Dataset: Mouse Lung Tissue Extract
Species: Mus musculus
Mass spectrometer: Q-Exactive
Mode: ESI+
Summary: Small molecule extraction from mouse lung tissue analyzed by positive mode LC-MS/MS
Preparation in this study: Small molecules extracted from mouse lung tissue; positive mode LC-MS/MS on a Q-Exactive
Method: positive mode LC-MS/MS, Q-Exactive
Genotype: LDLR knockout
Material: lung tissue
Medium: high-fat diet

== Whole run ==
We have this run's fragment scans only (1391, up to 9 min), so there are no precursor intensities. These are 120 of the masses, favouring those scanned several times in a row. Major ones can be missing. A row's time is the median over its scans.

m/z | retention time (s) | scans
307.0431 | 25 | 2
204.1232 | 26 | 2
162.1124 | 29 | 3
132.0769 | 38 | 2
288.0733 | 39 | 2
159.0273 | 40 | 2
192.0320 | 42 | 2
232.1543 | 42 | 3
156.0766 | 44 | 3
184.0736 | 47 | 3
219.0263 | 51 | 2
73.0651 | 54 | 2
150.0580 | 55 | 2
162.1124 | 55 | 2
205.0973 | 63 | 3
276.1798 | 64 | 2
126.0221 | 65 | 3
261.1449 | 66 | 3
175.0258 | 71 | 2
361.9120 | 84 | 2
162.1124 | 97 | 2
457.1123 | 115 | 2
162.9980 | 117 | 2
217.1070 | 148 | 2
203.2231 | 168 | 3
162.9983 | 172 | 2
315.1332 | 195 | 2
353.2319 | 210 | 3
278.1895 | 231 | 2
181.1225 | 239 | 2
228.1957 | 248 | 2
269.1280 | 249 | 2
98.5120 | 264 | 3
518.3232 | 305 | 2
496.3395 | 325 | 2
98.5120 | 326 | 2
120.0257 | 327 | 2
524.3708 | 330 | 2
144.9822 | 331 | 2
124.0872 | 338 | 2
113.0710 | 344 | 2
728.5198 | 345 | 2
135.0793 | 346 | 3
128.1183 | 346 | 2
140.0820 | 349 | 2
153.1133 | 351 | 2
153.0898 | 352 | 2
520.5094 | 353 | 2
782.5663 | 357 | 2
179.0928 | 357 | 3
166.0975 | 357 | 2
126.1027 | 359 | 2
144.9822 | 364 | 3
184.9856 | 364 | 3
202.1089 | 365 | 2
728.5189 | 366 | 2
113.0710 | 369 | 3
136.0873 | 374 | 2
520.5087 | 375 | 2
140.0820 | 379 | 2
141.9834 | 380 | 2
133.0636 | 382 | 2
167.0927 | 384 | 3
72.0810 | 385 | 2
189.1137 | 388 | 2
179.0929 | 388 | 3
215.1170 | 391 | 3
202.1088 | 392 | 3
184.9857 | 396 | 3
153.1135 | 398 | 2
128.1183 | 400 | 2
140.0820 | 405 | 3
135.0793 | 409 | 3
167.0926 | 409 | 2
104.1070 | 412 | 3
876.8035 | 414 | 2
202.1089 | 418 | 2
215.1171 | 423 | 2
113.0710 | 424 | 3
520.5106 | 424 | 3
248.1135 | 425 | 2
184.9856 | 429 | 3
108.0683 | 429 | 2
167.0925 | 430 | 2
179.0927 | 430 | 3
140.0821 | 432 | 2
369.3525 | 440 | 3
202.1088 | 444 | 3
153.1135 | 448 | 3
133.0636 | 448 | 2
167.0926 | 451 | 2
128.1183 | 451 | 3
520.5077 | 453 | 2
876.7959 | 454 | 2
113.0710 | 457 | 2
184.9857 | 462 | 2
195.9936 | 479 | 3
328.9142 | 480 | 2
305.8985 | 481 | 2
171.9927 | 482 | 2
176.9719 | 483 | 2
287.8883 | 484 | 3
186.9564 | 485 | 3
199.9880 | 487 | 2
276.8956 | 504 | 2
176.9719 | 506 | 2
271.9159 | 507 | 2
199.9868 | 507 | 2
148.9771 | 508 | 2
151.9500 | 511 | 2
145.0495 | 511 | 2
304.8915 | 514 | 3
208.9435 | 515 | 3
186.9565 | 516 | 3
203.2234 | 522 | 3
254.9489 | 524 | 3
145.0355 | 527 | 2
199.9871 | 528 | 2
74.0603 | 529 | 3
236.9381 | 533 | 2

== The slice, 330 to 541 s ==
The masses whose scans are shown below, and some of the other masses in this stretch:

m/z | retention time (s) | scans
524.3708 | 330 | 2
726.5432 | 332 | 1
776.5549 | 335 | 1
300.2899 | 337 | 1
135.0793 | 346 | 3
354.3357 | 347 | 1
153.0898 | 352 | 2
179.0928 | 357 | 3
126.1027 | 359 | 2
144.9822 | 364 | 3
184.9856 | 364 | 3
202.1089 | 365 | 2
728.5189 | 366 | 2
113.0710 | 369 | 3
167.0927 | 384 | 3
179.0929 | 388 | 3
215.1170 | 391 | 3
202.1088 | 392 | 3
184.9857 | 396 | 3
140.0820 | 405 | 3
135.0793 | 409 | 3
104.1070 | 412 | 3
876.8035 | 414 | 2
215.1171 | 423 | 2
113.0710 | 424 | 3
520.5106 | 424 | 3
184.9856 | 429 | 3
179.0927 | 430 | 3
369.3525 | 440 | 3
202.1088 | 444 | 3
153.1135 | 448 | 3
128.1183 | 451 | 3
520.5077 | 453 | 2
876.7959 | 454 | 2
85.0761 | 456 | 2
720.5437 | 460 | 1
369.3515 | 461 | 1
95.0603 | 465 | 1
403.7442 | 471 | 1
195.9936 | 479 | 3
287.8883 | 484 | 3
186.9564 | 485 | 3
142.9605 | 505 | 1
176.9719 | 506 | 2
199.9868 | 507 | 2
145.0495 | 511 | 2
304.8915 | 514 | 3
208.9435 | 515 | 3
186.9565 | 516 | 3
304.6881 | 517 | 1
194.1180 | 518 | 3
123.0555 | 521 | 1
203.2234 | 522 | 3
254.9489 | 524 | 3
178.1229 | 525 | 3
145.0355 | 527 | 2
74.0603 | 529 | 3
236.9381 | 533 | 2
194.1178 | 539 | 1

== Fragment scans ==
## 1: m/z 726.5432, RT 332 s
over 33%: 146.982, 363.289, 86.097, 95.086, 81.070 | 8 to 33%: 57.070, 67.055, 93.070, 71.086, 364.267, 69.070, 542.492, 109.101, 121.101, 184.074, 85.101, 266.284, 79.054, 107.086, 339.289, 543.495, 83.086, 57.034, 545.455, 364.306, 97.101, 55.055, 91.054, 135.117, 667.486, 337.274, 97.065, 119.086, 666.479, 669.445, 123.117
Best ion formula, uncertain: C41H77NO7P+. This spectrum alone may not be enough to confirm it. Estimated probability 0.64.
Annotated peaks:
- 55.055 C4H7+
- 57.034 C3H5O+
- 57.070 C4H9+
- 67.055 C5H7+
- 69.070 C5H9+
- 71.086 C5H11+
- 79.054 C6H7+
- 81.070 C6H9+
- 83.086 C6H11+
- 85.101 C6H13+
- 86.097 C5H12N+
- 91.054 C7H7+
- 93.070 C7H9+
- 95.086 C7H11+
- 97.065 C6H9O+
- 97.101 C7H13+
- 107.086 C8H11+
- 109.101 C8H13+
- 119.086 C9H11+
- 121.101 C9H13+
- 123.117 C9H15+
- 135.117 C10H15+
- 184.074 C5H15NO4P+
- 266.284 C18H36N+
- 337.274 C21H37O3+
- 339.289 C21H39O3+
- 363.289 C23H39O3+
- 542.492 C36H64NO2+
- 545.455 C35H61O4+

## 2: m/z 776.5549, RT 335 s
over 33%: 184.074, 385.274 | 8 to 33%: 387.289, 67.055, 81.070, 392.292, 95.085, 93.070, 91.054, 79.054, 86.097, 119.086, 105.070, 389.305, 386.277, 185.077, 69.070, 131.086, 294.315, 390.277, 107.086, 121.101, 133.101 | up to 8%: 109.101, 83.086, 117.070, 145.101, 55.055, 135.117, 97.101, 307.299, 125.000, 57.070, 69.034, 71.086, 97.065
Best ion formula, uncertain: C45H79NO7P+. Estimated probability 0.76. Likely class: Glycerophospholipids.
Annotated peaks:
- 55.055 C4H7+
- 57.070 C4H9+
- 67.055 C5H7+
- 69.034 C4H5O+
- 69.070 C5H9+
- 71.086 C5H11+
- 79.054 C6H7+
- 81.070 C6H9+
- 83.086 C6H11+
- 86.097 C5H12N+
- 91.054 C7H7+
- 93.070 C7H9+
- 95.085 C7H11+
- 97.065 C6H9O+
- 97.101 C7H13+
- 105.070 C8H9+
- 107.086 C8H11+
- 109.101 C8H13+
- 117.070 C9H9+
- 119.086 C9H11+
- 121.101 C9H13+
- 125.000 C2H6O4P+
- 131.086 C10H11+
- 133.101 C10H13+
- 135.117 C10H15+
- 145.101 C11H13+
- 184.074 C5H15NO4P+
- 294.315 C20H40N+
- 307.299 C21H39O+
- 387.289 C25H39O3+
- 389.305 C25H41O3+
- 392.292 C20H43NO4P+

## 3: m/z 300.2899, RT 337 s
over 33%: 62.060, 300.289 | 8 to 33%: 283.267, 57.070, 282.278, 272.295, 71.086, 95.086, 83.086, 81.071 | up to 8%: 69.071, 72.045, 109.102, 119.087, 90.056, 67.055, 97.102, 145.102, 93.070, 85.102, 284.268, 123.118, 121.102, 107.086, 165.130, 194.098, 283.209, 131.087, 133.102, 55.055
Lipid: NAE 16:0 (C18H37NO2, [M+H]+).
Annotated peaks:
- 57.070 C4H9+
- 62.060 C2H8NO+
- 67.055 C5H7+
- 69.071 C5H9+
- 71.086 C5H11+
- 72.045 C3H6NO+
- 81.071 C6H9+
- 83.086 C6H11+
- 90.056 C3H8NO2+
- 95.086 C7H11+
- 97.102 C7H13+
- 272.295 C17H38NO+ (loss of CO)
- 282.278 C18H36NO+ (loss of H2O)
- 300.289 C18H38NO2+ (precursor)

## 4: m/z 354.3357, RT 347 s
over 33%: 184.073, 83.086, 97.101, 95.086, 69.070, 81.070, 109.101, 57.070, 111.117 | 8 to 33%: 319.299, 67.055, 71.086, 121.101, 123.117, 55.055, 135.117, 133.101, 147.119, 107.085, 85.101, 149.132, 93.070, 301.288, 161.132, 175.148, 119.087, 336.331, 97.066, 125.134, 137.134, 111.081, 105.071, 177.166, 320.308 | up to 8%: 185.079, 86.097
Precursor loses H2O + NH3 to 319.299. Small ions: 149.132 C11H17+, 135.117 C10H15+, 133.101 C10H13+, 123.117 C9H15+, 121.101 C9H13+, 111.117 C8H15+, 111.081 C7H11O+, 109.101 C8H13+, 107.085 C8H11+, 105.071 C8H9+, 97.101 C7H13+, 97.066 C6H9O+, 95.086 C7H11+, 93.070 C7H9+, 86.097 C5H12N+, 85.101 C6H13+, 83.086 C6H11+, 81.070 C6H9+, 71.086 C5H11+, 69.070 C5H9+, 67.055 C5H7+, 57.070 C4H9+, 55.055 C4H7+.

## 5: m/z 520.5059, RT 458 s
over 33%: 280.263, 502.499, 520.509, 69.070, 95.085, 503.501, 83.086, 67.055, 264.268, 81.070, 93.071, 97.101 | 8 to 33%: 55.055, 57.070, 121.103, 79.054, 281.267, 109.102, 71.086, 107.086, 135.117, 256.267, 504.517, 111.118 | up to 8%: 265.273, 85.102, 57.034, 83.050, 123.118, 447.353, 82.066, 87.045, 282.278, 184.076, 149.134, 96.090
Level 3: Cer 18:1;O2/16:0 | C34H67NO3 | [M+H-H2O]+.
Annotated peaks:
- 55.055 C4H7+
- 57.034 C3H5O+
- 57.070 C4H9+
- 67.055 C5H7+
- 69.070 C5H9+
- 71.086 C5H11+
- 79.054 C6H7+
- 81.070 C6H9+
- 83.050 C5H7O+
- 83.086 C6H11+
- 85.102 C6H13+
- 93.071 C7H9+
- 95.085 C7H11+
- 97.101 C7H13+
- 107.086 C8H11+
- 123.118 C9H15+
- 135.117 C10H15+
- 264.268 C18H34N+
- 280.263 C18H34NO+
- 502.499 C34H64NO+ (loss of H2O)
- 520.509 C34H66NO2+ (precursor)

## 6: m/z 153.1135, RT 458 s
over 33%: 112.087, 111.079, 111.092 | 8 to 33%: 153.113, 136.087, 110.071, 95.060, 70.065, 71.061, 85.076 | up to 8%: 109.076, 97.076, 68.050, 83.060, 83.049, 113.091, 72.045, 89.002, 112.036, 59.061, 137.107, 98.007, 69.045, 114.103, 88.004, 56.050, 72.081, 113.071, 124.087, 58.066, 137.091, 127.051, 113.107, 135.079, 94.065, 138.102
The ion is C7H13N4+. Estimated probability 1.00.
Annotated peaks:
- 59.061 C2H7N2+ (loss of C5H6N2)
- 68.050 C4H6N+ (loss of C3H7N3)
- 70.065 C4H8N+ (loss of C3H5N3)
- 71.061 C3H7N2+ (loss of C4H6N2)
- 83.060 C4H7N2+ (loss of C3H6N2)
- 85.076 C4H9N2+ (loss of C3H4N2)
- 95.060 C5H7N2+ (loss of C2H6N2)
- 97.076 C5H9N2+ (loss of C2H4N2)
- 109.076 C6H9N2+ (loss of CH4N2)
- 110.071 C5H8N3+ (loss of C2H5N)
- 111.092 C6H11N2+ (loss of CH2N2)
- 112.087 C5H10N3+ (loss of C2H3N)
- 136.087 C7H10N3+ (loss of NH3)
- 153.113 C7H13N4+ (precursor)

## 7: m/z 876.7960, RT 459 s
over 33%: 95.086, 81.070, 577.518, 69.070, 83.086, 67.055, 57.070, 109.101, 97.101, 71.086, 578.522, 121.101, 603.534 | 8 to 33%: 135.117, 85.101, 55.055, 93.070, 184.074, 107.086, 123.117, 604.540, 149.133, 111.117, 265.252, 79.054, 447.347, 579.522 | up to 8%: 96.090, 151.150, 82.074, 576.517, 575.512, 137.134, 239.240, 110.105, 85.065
triacylglycerol; TG 52:2; C55H102O6; [M+NH4]+.
Annotated peaks:
- 55.055 C4H7+
- 57.070 C4H9+
- 67.055 C5H7+
- 69.070 C5H9+
- 71.086 C5H11+
- 79.054 C6H7+
- 81.070 C6H9+
- 83.086 C6H11+
- 85.101 C6H13+
- 93.070 C7H9+
- 95.086 C7H11+
- 97.101 C7H13+
- 107.086 C8H11+
- 109.101 C8H13+
- 111.117 C8H15+
- 121.101 C9H13+
- 123.117 C9H15+
- 135.117 C10H15+
- 149.133 C11H17+
- 265.252 C18H33O+
- 447.347 C28H47O4+
- 576.517 C33H70NO6+
- 577.518 C37H69O4+
- 603.534 C39H71O4+

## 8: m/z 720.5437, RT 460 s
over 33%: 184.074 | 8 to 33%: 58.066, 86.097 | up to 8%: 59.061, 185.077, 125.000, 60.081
Small ions: 86.097 C5H12N+, 59.061 C2H7N2+, 58.066 C3H8N+.

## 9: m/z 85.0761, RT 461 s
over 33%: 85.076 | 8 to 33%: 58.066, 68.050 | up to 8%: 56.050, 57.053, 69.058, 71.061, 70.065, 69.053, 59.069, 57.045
The ion is C4H9N2+. Estimated probability 0.92.
Annotated peaks:
- 56.050 C3H6N+ (loss of CH3N)
- 58.066 C3H8N+ (loss of HCN)
- 68.050 C4H6N+ (loss of NH3)
- 71.061 C3H7N2+ (loss of CH2)
- 85.076 C4H9N2+ (precursor)

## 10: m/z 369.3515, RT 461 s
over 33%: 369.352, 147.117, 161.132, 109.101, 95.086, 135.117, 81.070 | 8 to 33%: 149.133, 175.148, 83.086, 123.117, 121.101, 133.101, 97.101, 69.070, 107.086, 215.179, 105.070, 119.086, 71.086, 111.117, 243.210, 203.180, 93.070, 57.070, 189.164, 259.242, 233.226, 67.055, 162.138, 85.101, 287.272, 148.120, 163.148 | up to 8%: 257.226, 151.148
The ion is C27H45+. Estimated probability 1.00. Likely class: Steroids and steroid derivatives.
Annotated peaks:
- 57.070 C4H9+
- 67.055 C5H7+
- 69.070 C5H9+
- 71.086 C5H11+
- 81.070 C6H9+
- 83.086 C6H11+
- 85.101 C6H13+
- 93.070 C7H9+
- 95.086 C7H11+
- 97.101 C7H13+
- 105.070 C8H9+
- 107.086 C8H11+
- 109.101 C8H13+
- 111.117 C8H15+
- 119.086 C9H11+
- 121.101 C9H13+
- 123.117 C9H15+
- 133.101 C10H13+
- 135.117 C10H15+
- 147.117 C11H15+
- 149.133 C11H17+
- 151.148 C11H19+
- 161.132 C12H17+
- 163.148 C12H19+
- 175.148 C13H19+
- 189.164 C14H21+
- 203.180 C15H23+
- 215.179 C16H23+
- 233.226 C17H29+
- 243.210 C18H27+
- 257.226 C19H29+
- 259.242 C19H31+
- 287.272 C21H35+ (loss of C6H10)
- 369.352 C27H45+ (precursor)

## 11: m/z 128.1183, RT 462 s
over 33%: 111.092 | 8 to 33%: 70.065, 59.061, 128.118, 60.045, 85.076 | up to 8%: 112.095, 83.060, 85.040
The ion is C6H14N3+. Estimated probability 1.00.
Annotated peaks:
- 59.061 C2H7N2+ (loss of C4H7N)
- 70.065 C4H8N+ (loss of C2H6N2)
- 83.060 C4H7N2+ (loss of C2H7N)
- 85.076 C4H9N2+ (loss of C2H5N)
- 111.092 C6H11N2+ (loss of NH3)
- 128.118 C6H14N3+ (precursor)
Candidates for C6H13N3 [M+H]+, with the chance of each:
- 2-(2-methyl-4,5-dihydroimidazol-1-yl)ethanamine, CC1=NCCN1CCN: 0.10
- none of these: 0.90

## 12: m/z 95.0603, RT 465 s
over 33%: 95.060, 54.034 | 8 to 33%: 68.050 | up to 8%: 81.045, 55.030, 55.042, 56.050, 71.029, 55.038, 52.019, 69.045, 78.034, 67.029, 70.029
The ion is C5H7N2+. Estimated probability 0.92.
Annotated peaks:
- 54.034 C3H4N+ (loss of C2H3N)
- 55.030 C2H3N2+ (loss of C3H4)
- 56.050 C3H6N+ (loss of C2HN)
- 68.050 C4H6N+ (loss of HCN)
- 81.045 C4H5N2+ (loss of CH2)
- 95.060 C5H7N2+ (precursor)

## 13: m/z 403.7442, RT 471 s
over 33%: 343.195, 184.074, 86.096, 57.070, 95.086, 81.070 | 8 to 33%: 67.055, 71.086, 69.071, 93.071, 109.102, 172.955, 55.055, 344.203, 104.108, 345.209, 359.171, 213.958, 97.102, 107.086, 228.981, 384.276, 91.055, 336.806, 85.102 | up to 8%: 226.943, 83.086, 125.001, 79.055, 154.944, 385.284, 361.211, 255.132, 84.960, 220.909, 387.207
Small ions: 107.086 C8H11+, 104.108 C5H14NO+, 97.102 C7H13+, 95.086 C7H11+, 93.071 C7H9+, 91.055 C7H7+, 86.096 C5H12N+, 85.102 C6H13+, 83.086 C6H11+, 81.070 C6H9+, 79.055 C6H7+, 71.086 C5H11+, 69.071 C5H9+, 67.055 C5H7+, 57.070 C4H9+, 55.055 C4H7+. Possible markers: 104.108 (choline).

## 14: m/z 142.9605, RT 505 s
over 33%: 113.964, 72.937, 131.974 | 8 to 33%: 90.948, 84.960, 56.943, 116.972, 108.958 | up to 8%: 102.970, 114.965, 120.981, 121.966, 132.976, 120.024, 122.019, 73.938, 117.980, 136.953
Likely inorganic or metal-containing ion. Estimated probability 0.80.

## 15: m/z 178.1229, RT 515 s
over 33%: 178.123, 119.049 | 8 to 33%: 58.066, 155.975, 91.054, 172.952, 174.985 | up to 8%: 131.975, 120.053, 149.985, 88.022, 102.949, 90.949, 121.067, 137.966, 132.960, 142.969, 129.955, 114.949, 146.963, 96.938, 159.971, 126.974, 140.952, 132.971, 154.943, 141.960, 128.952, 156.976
The ion is C11H16NO+. Estimated probability 1.00.
Annotated peaks:
- 58.066 C3H8N+
- 91.054 C7H7+ (loss of C4H9NO)
- 119.049 C8H7O+ (loss of C3H9N)
- 178.123 C11H16NO+ (precursor)
Candidates for C11H16NO [M]+, with the chance of each:
- trimethyl(phenacyl)azanium, C[N+](C)(C)CC(=O)c1ccccc1: 0.23
- (3-formylphenyl)methyl-trimethylazanium, C[N+](C)(C)Cc1cccc(C=O)c1: 0.18
- (2-formylphenyl)methyl-trimethylazanium, C[N+](C)(C)Cc1ccccc1C=O: 0.17
- (4-formylphenyl)methyl-trimethylazanium, C[N+](C)(C)Cc1ccc(C=O)cc1: 0.04
- none of these: 0.38

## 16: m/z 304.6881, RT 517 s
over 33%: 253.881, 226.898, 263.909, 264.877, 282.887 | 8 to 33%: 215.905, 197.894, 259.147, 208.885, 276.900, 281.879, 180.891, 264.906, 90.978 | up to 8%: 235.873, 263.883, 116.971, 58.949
Likely inorganic or metal-containing ion. Estimated probability 0.80.

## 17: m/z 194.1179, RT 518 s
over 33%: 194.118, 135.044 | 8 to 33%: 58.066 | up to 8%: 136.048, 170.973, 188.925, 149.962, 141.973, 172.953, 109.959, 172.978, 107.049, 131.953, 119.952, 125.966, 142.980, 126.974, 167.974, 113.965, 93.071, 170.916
The ion is C11H16NO2+. Estimated probability 0.99.
Annotated peaks:
- 58.066 C3H8N+
- 107.049 C7H7O+ (loss of C4H9NO)
- 135.044 C8H7O2+ (loss of C3H9N)
- 194.118 C11H16NO2+ (precursor)
Candidates for C11H16NO2 [M]+, with the chance of each:
- (4-carboxyphenyl)methyl-trimethylazanium, C[N+](C)(C)Cc1ccc(C(=O)O)cc1: 0.15
- C[N+](C)(C)CC(=O)c1ccc(O)cc1 (in silico): 0.07
- none of these: 0.78

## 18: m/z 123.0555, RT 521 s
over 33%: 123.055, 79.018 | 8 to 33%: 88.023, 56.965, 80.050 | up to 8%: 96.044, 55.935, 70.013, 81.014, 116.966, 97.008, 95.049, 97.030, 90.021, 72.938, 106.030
Likely formula C6H6N2O ([M+H]+, ion C6H7N2O+). Estimated probability 0.96. Likely class: Pyridines and derivatives.
Annotated peaks:
- 79.018 C5H3O+ (loss of CH4N2)
- 80.050 C5H6N+ (loss of HNCO)
- 96.044 C5H6NO+ (loss of HCN)
- 123.055 C6H7N2O+ (precursor)
Candidates for C6H6N2O [M+H]+, with the chance of each:
- Nicotinamide, NC(=O)c1cccnc1: 0.41
- none of these: 0.59

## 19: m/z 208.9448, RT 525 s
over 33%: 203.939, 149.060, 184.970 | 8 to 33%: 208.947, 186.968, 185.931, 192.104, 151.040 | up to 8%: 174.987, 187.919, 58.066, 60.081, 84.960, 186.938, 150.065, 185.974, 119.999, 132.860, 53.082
Likely inorganic or metal-containing ion. Estimated probability 0.80.

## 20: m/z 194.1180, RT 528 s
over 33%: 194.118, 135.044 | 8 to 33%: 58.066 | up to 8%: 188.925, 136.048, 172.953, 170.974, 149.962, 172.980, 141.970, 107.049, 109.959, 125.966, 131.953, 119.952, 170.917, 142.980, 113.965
The ion is C11H16NO2+. Estimated probability 0.99.
Annotated peaks:
- 58.066 C3H8N+
- 107.049 C7H7O+ (loss of C4H9NO)
- 135.044 C8H7O2+ (loss of C3H9N)
- 194.118 C11H16NO2+ (precursor)
Candidates for C11H16NO2 [M]+, with the chance of each:
- (4-carboxyphenyl)methyl-trimethylazanium, C[N+](C)(C)Cc1ccc(C(=O)O)cc1: 0.15
- C[N+](C)(C)CC(=O)c1ccc(O)cc1 (in silico): 0.07
- none of these: 0.78

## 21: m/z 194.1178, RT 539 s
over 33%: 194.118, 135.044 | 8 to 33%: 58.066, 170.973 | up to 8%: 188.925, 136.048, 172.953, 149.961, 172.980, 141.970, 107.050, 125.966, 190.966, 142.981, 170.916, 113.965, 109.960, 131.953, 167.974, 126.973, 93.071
Likely formula C11H15NO2 ([M+H]+, ion C11H16NO2+). Estimated probability 0.93.
Annotated peaks:
- 58.066 C3H8N+
- 107.050 C7H7O+ (loss of C4H9NO)
- 135.044 C8H7O2+ (loss of C3H9N)
- 194.118 C11H16NO2+ (precursor)

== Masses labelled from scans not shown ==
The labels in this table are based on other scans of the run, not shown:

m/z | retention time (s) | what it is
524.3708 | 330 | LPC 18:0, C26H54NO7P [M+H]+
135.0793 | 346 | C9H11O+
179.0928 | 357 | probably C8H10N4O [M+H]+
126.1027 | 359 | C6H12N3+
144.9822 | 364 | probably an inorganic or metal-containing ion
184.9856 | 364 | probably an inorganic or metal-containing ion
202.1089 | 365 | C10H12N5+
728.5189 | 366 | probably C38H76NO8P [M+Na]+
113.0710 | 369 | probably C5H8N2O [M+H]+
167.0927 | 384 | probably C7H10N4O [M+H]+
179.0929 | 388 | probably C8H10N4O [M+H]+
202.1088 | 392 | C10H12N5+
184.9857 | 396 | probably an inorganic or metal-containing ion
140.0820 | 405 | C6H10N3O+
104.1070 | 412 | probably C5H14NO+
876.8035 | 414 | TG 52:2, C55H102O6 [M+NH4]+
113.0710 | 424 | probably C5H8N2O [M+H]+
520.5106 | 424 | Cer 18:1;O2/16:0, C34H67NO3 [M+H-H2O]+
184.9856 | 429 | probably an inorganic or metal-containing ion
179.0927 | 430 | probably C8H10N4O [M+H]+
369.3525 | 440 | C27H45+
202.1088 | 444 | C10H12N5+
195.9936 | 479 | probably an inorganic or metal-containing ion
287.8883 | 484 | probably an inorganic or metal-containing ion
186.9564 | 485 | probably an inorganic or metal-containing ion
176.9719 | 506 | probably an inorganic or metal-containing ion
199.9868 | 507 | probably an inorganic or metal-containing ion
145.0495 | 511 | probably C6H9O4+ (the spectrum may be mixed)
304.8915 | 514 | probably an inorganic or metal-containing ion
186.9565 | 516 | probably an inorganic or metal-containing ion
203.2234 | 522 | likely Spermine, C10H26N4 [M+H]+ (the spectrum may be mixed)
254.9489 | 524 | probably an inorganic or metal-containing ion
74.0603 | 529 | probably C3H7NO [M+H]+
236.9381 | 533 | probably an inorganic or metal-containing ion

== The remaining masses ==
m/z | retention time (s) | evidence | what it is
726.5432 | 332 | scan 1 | tentatively C41H77NO7P+
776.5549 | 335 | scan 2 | tentatively C45H79NO7P+
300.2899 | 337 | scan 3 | NAE 16:0, C18H37NO2 [M+H]+
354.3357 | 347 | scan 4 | unlabelled
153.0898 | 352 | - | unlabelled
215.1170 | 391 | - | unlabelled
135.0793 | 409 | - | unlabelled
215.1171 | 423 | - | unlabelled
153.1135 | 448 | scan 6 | C7H13N4+
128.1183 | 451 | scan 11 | C6H14N3+
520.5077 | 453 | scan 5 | Cer 18:1;O2/16:0, C34H67NO3 [M+H-H2O]+
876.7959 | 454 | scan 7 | TG 52:2, C55H102O6 [M+NH4]+
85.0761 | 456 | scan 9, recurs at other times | C4H9N2+ (perhaps background, or a peak's tail)
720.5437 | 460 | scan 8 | unlabelled
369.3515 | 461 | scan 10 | C27H45+
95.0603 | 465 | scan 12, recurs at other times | C5H7N2+ (perhaps background, or a peak's tail)
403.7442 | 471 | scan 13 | unlabelled
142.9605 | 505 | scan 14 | probably an inorganic or metal-containing ion
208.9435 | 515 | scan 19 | probably an inorganic or metal-containing ion
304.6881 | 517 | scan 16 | probably an inorganic or metal-containing ion
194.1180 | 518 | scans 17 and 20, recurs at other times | C11H16NO2+ (perhaps background, or a peak's tail)
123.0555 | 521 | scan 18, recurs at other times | probably C6H6N2O [M+H]+ (perhaps background, or a peak's tail)
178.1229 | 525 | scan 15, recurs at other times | C11H16NO+ (perhaps background, or a peak's tail)
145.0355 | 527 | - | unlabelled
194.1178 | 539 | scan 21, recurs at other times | probably C11H15NO2 [M+H]+ (perhaps background, or a peak's tail)